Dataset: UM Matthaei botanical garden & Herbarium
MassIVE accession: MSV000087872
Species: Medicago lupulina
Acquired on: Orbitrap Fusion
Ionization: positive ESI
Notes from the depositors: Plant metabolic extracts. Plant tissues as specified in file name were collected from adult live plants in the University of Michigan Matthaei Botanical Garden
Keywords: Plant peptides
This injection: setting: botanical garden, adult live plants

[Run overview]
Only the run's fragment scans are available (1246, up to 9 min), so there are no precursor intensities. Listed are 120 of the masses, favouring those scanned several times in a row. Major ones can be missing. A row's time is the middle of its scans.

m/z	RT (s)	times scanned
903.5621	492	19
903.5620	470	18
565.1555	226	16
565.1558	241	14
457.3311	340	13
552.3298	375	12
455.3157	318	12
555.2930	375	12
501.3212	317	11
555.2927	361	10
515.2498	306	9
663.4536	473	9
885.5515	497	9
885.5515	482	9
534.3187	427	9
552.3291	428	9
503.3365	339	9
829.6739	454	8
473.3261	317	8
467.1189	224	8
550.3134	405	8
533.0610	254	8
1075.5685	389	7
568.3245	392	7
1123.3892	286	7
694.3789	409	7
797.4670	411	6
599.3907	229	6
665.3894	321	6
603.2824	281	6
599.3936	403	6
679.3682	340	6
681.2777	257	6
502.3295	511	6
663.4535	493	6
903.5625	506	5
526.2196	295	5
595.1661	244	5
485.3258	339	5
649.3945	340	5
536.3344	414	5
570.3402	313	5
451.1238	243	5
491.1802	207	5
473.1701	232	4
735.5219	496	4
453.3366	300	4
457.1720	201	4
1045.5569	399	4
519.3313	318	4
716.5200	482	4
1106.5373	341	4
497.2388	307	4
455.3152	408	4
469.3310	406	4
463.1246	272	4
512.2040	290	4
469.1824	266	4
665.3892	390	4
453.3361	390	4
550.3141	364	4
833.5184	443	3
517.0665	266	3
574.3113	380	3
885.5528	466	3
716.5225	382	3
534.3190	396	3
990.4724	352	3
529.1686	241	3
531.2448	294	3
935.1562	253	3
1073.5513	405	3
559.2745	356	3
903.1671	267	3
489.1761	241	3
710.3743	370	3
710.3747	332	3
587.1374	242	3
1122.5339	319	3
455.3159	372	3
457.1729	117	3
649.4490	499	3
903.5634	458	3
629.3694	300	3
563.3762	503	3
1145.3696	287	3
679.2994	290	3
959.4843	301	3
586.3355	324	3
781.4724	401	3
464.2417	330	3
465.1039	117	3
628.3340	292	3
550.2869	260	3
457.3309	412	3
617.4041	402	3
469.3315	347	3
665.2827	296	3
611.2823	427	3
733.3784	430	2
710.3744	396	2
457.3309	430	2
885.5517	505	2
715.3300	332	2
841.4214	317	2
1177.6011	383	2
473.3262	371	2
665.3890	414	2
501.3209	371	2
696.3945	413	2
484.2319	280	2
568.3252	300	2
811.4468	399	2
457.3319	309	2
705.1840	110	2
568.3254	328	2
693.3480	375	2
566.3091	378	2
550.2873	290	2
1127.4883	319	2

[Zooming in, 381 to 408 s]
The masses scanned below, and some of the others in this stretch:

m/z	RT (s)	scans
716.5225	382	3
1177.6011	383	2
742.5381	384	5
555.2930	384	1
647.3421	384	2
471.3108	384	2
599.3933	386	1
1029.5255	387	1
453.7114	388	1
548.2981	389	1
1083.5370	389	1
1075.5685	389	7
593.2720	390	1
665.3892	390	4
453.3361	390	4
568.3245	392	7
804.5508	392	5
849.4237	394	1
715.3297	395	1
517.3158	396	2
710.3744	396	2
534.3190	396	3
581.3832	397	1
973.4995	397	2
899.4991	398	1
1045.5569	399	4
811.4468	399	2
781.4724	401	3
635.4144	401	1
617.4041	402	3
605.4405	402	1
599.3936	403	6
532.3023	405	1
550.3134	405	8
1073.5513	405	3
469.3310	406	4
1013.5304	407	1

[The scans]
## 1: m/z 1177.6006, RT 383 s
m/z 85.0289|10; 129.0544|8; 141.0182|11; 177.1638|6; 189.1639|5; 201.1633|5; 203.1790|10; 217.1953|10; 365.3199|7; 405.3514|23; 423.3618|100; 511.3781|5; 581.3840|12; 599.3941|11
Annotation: Composition C57H93O25+; not identified further.

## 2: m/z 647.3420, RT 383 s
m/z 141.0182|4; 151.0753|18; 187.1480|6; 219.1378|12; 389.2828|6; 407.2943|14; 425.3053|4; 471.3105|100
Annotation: Likely formula C35H50O11 ([M+H]+, ion C35H51O11+).

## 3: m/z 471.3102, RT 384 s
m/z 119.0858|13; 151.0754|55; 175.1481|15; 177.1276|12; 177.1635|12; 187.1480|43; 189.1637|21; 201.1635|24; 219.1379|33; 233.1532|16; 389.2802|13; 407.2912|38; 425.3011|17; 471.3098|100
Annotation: Likely formula C29H42O5 ([M+H]+, ion C29H43O5+).

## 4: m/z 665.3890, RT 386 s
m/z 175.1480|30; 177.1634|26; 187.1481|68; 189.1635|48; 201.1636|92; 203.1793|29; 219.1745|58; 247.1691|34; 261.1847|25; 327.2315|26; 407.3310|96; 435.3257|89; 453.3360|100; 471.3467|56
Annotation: Tentatively CC1(C)CCC2(C(=O)O)CCC3(C)C(=CCC4C5(C)CC(O)C(OC6OC(C(=O)O)C(O)C(O)C6O)C(C)(CO)C5CCC43C)C2C1 or a related isomer (C36H56O11, [M+H]+).

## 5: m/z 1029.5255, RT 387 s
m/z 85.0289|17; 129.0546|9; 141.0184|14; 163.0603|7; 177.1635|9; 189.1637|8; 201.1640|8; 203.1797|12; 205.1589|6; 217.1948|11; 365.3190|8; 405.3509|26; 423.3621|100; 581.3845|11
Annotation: [M+H]+ of C51H80O21; probably Pisumsaponin I, CC1OC(OC2C(OC3C(OC4CCC5(C)C(CCC6(C)C5CC=C5C7CC(C)(C)CC(OC(=O)CC(=O)O)C7(C)CCC56C)C4(C)CO)OC(C(=O)O)C(O)C3O)OC(CO)C(O)C2O)C(O)C(O)C1O or a near isomer. Class: Prenol lipids.
Structure candidates for C51H80O21 [M+H]+, most likely first:
- 0.08 Pisumsaponin I, CC1OC(OC2C(OC3C(OC4CCC5(C)C(CCC6(C)C5CC=C5C7CC(C)(C)CC(OC(=O)CC(=O)O)C7(C)CCC56C)C4(C)CO)OC(C(=O)O)C(O)C3O)OC(CO)C(O)C2O)C(O)C(O)C1O
- 0.06 3-(4'O-Malonyl)Rha(1-2)Gal(1-2)GluA-Soyasaponenol B( NMR), CC1OC(OC2C(OC3C(OC4CCC5(C)C(CCC6(C)C5CC=C5C7CC(C)(C)CC(O)C7(C)CCC56C)C4(C)CO)OC(C(=O)O)C(O)C3O)OC(CO)C(O)C2O)C(O)C(O)C1OC(=O)CC(=O)O
- 0.86 none of these

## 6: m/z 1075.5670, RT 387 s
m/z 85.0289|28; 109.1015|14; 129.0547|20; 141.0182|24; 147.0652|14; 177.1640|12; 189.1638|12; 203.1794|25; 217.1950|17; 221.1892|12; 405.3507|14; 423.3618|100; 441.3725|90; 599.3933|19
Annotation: [M+H]+ of C53H86O22; probably CC1OC(OC2CC(C)(C)CC3C4=CCC5C6(C)CCC(OC7OC(C(=O)O)C(O)C(O)C7OC7OC(CO)C(O)C(O)C7OC7OCC(O)C(O)C7O)C(C)(CO)C6CCC5(C)C4(C)CCC23C)C(O)C(O)C1O or a near isomer.

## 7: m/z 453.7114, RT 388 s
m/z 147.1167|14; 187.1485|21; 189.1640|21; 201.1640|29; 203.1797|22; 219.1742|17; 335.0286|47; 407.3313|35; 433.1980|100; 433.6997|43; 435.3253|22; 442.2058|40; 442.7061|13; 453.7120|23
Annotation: Small ions: 147.1167 C11H15+.

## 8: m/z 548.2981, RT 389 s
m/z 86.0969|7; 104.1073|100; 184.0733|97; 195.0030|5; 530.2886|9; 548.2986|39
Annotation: Candidate ion formulas, none certain: C28H42N3O8+, score 0.08. Small ions: 104.1073 C5H14NO+, 86.0969 C5H12N+. Possible markers: 104.1073 (choline).

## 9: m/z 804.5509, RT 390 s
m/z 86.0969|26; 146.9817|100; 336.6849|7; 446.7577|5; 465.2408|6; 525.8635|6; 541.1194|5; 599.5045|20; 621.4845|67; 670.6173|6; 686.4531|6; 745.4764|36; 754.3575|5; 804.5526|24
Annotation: Likely formula C44H80NO8P ([M+Na]+, ion C44H80NNaO8P+).

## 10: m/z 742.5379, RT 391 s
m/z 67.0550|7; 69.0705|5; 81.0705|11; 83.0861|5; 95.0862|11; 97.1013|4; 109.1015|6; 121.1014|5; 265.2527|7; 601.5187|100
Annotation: PE 36:3, C41H76NO8P, [M+H]+; phosphatidylethanolamine by its class-specific fragments.

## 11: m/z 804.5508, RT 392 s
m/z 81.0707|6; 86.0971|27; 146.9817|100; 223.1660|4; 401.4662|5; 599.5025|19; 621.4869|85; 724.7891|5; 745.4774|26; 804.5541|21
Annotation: Likely formula C44H80NO8P ([M+Na]+, ion C44H80NNaO8P+). Class: Glycerophospholipids.

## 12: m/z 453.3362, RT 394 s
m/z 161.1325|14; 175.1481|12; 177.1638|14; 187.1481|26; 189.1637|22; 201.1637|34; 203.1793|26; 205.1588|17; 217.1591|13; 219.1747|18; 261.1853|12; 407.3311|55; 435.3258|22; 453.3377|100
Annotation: Composition C30H45O3+; not identified further. Class: Prenol lipids.

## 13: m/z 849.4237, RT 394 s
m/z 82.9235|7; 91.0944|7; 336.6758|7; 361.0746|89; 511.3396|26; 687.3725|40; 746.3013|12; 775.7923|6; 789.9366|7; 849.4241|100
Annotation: Composition C42H66NaO16+; not identified further.

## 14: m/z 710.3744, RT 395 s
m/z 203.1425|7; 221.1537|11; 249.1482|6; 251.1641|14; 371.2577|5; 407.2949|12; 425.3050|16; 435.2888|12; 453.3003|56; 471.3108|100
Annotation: Likely formula C36H52O13 ([M+NH4]+, ion C36H56NO13+).

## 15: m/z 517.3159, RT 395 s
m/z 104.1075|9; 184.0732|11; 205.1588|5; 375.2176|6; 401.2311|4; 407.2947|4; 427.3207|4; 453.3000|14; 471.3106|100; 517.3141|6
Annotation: Likely formula C30H44O7 ([M+H]+, ion C30H45O7+).

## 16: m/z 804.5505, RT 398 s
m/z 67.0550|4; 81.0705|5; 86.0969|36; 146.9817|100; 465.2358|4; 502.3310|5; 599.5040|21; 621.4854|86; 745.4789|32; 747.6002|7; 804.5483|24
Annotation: Likely formula C44H80NO8P ([M+Na]+, ion C44H80NNaO8P+). Class: Glycerophospholipids.

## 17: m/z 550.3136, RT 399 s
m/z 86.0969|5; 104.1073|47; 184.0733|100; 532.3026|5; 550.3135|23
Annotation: Composition C26H49NO9P+; not identified further.

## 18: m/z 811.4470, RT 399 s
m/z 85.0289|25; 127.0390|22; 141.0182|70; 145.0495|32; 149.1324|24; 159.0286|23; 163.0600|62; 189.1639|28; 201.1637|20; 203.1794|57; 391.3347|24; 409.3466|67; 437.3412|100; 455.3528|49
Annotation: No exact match. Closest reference: (3beta,5xi,9xi)-3-{[2-O-(beta-D-Glucopyranosyl)-beta-D-glucopyranosyl]oxy}-23-hydroxyolean-12-en-28-oic acid, CC1(C)CCC2(C(=O)O)CCC3(C)C(=CCC4C5(C)CCC(OC6OC(CO)C(O)C(O)C6OC6OC(CO)C(O)C(O)C6O)C(C)(CO)C5CCC43C)C2C1 ([M+H]+ 797.4682), shifted by +13.9793 (+O -H2). 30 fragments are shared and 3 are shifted. Likely C42H66O15, observed as [M+H]+. Likely change: CH2 oxidized to a carbonyl. The scaffold is a hypothesis.

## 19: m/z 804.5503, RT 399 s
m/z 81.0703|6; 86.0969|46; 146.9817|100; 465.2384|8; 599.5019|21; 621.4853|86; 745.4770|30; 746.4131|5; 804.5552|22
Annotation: Likely formula C44H80NO8P ([M+Na]+, ion C44H80NNaO8P+).

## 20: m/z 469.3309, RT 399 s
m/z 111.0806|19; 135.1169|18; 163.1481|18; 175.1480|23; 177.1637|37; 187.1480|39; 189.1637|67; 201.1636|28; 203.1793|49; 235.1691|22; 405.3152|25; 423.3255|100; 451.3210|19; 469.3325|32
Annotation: Likely formula C30H44O4 ([M+H]+, ion C30H45O4+).

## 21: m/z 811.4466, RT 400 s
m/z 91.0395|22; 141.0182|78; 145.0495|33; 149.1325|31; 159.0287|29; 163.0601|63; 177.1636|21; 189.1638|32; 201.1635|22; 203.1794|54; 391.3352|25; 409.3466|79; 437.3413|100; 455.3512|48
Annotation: Level 3: related to the [M+H]+ ion of (3beta,5xi,9xi)-3-{[2-O-(beta-D-Glucopyranosyl)-beta-D-glucopyranosyl]oxy}-23-hydroxyolean-12-en-28-oic acid, CC1(C)CCC2(C(=O)O)CCC3(C)C(=CCC4C5(C)CCC(OC6OC(CO)C(O)C(O)C6OC6OC(CO)C(O)C(O)C6O)C(C)(CO)C5CCC43C)C2C1, with +O -H2 (+13.9793 Da). 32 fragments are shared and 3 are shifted. Formula C42H66O15, [M+H]+. Probably CH2 oxidized to a carbonyl; the site is not known. The formula is firmer than the structure.

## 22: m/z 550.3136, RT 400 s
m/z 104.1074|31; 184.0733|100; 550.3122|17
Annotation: Composition C26H49NO9P+; not identified further.

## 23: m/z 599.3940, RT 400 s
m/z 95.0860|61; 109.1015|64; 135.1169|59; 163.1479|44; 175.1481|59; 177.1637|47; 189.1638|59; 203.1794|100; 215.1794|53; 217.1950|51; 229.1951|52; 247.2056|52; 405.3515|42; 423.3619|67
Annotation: Composition C36H55O7+; not identified further.

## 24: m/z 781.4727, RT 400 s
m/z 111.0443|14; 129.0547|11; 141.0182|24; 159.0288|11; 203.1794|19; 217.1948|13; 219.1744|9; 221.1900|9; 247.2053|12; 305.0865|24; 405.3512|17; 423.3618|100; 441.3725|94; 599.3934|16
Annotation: Likely formula C42H68O13 ([M+H]+, ion C42H69O13+).

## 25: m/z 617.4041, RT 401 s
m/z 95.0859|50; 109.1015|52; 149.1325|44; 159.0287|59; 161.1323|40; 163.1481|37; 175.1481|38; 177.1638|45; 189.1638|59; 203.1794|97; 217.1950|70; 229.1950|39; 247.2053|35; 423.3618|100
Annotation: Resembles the [M+H]+ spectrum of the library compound (CC(=O)OCC1(C)C(OC(C)=O)CCC2(C)CC3CCC4=C(CC(=O)C5C4(C)CCC(OC(C)=O)C5(C)C)CC3(C)CC21, m/z 599.3942); the precursor differs by +H2O. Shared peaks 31, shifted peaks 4. That gives C36H57O8+. Reads as water added: a hydrated form, or a less dehydrated ion of the same compound. Treat the relationship as a lead only.

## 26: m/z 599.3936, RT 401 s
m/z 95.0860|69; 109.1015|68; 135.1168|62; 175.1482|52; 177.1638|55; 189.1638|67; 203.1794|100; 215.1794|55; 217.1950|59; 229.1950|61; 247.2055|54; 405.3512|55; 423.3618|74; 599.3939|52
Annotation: Composition C36H55O7+; not identified further.

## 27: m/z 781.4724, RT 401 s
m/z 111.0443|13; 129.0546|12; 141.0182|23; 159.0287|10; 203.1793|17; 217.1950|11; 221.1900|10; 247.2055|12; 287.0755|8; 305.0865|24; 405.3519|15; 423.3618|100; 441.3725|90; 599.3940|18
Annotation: Likely formula C42H68O13 ([M+H]+, ion C42H69O13+). Class: Prenol lipids.

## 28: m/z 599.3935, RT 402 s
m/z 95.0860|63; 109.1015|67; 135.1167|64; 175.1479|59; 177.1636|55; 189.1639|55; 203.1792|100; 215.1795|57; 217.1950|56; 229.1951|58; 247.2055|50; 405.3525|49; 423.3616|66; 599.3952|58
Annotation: Composition C36H55O7+; not identified further.

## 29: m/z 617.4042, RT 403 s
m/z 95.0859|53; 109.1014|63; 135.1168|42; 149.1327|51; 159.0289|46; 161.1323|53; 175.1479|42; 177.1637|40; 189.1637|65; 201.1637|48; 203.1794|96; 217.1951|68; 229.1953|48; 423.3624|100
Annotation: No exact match. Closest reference: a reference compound, CC(=O)OCC1(C)C(OC(C)=O)CCC2(C)CC3CCC4C(=CC(=O)C5C(C)(C)C(OC(C)=O)CCC45C)CC3(C)CC21 ([M+H]+ 599.3942), shifted by +18.0106 (+H2O). 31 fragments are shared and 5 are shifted. That gives C36H57O8+. Most simply water added: a hydrated form, or a less dehydrated ion of the same compound, position undetermined. The formula is firmer than the structure.

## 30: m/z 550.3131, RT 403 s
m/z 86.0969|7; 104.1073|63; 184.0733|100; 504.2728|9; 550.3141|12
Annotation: Composition C26H49NO9P+; not identified further. Class: Glycerophospholipids.

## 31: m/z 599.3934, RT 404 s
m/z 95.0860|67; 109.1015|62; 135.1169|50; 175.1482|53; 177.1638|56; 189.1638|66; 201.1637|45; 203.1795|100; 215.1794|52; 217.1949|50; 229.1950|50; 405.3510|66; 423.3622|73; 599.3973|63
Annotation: Composition C36H55O7+; not identified further.

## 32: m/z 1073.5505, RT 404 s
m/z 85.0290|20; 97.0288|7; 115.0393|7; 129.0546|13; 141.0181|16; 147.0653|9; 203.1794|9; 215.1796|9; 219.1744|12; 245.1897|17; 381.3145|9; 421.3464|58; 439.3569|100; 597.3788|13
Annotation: Likely formula C53H84O22 ([M+H]+, ion C53H85O22+).

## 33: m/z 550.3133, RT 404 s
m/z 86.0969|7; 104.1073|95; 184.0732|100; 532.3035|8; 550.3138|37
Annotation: Composition C26H49NO9P+; not identified further. Class: Glycerophospholipids.

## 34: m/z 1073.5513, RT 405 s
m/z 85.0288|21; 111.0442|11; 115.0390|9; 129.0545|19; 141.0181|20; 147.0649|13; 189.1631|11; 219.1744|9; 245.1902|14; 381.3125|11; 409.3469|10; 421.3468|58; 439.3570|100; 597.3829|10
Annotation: Likely formula C53H84O22 ([M+H]+, ion C53H85O22+).

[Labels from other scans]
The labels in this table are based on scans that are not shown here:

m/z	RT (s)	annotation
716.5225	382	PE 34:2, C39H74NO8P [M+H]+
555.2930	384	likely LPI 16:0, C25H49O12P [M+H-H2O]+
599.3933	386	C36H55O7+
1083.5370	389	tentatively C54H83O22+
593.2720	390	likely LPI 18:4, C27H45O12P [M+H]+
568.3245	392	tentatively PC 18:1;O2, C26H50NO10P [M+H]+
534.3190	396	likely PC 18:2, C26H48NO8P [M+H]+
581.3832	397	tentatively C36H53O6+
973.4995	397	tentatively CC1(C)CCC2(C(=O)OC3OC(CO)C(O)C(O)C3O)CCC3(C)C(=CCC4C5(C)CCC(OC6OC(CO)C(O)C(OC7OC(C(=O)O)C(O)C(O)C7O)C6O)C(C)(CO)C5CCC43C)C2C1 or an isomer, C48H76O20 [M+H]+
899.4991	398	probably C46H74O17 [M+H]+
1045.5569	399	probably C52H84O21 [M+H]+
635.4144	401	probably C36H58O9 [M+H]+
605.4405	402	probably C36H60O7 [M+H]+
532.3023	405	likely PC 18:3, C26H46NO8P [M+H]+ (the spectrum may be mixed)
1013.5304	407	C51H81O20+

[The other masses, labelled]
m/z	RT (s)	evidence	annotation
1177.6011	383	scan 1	C57H93O25+
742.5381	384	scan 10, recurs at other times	PE 36:3, C41H76NO8P [M+H]+ (perhaps background, or a peak's tail)
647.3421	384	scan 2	probably C35H50O11 [M+H]+
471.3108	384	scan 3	probably C29H42O5 [M+H]+
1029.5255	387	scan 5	likely Pisumsaponin I or an isomer, C51H80O21 [M+H]+
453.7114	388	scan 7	unknown
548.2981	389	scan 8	unknown
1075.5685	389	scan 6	likely CC1OC(OC2CC(C)(C)CC3C4=CCC5C6(C)CCC(OC7OC(C(=O)O)C(O)C(O)C7OC7OC(CO)C(O)C(O)C7OC7OCC(O)C(O)C7O)C(C)(CO)C6CCC5(C)C4(C)CCC23C)C(O)C(O)C1O or an isomer, C53H86O22 [M+H]+
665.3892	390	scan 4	tentatively CC1(C)CCC2(C(=O)O)CCC3(C)C(=CCC4C5(C)CC(O)C(OC6OC(C(=O)O)C(O)C(O)C6O)C(C)(CO)C5CCC43C)C2C1 or an isomer, C36H56O11 [M+H]+
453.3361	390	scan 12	C30H45O3+
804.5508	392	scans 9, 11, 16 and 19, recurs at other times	probably C44H80NO8P [M+Na]+ (perhaps background, or a peak's tail)
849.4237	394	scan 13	C42H66NaO16+
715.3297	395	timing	probably [M+Na]+ of the molecule that gives 710.3744 (C36H52O13)
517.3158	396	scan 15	probably C30H44O7 [M+H]+
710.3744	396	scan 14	probably C36H52O13 [M+NH4]+
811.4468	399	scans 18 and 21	probably C42H66O15 [M+H]+
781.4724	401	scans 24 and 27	probably C42H68O13 [M+H]+
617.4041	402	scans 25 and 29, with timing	probably [M+H-H2O]+ of the molecule that gives 635.4144 (C36H58O9)
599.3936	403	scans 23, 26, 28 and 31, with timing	probably [M+H-2H2O]+ of the molecule that gives 635.4144 (C36H58O9)
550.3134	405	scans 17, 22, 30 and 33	C26H49NO9P+
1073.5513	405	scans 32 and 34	probably C53H84O22 [M+H]+
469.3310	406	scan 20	probably C30H44O4 [M+H]+

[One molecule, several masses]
- At 396 s, 2 masses probably come from one molecule, C36H52O13: 710.3744 [M+NH4]+ and 715.3297 [M+Na]+.
- At 401 s, 3 masses probably come from one molecule, C36H58O9: 635.4144 [M+H]+, 617.4041 [M+H-H2O]+ and 599.3936 [M+H-2H2O]+.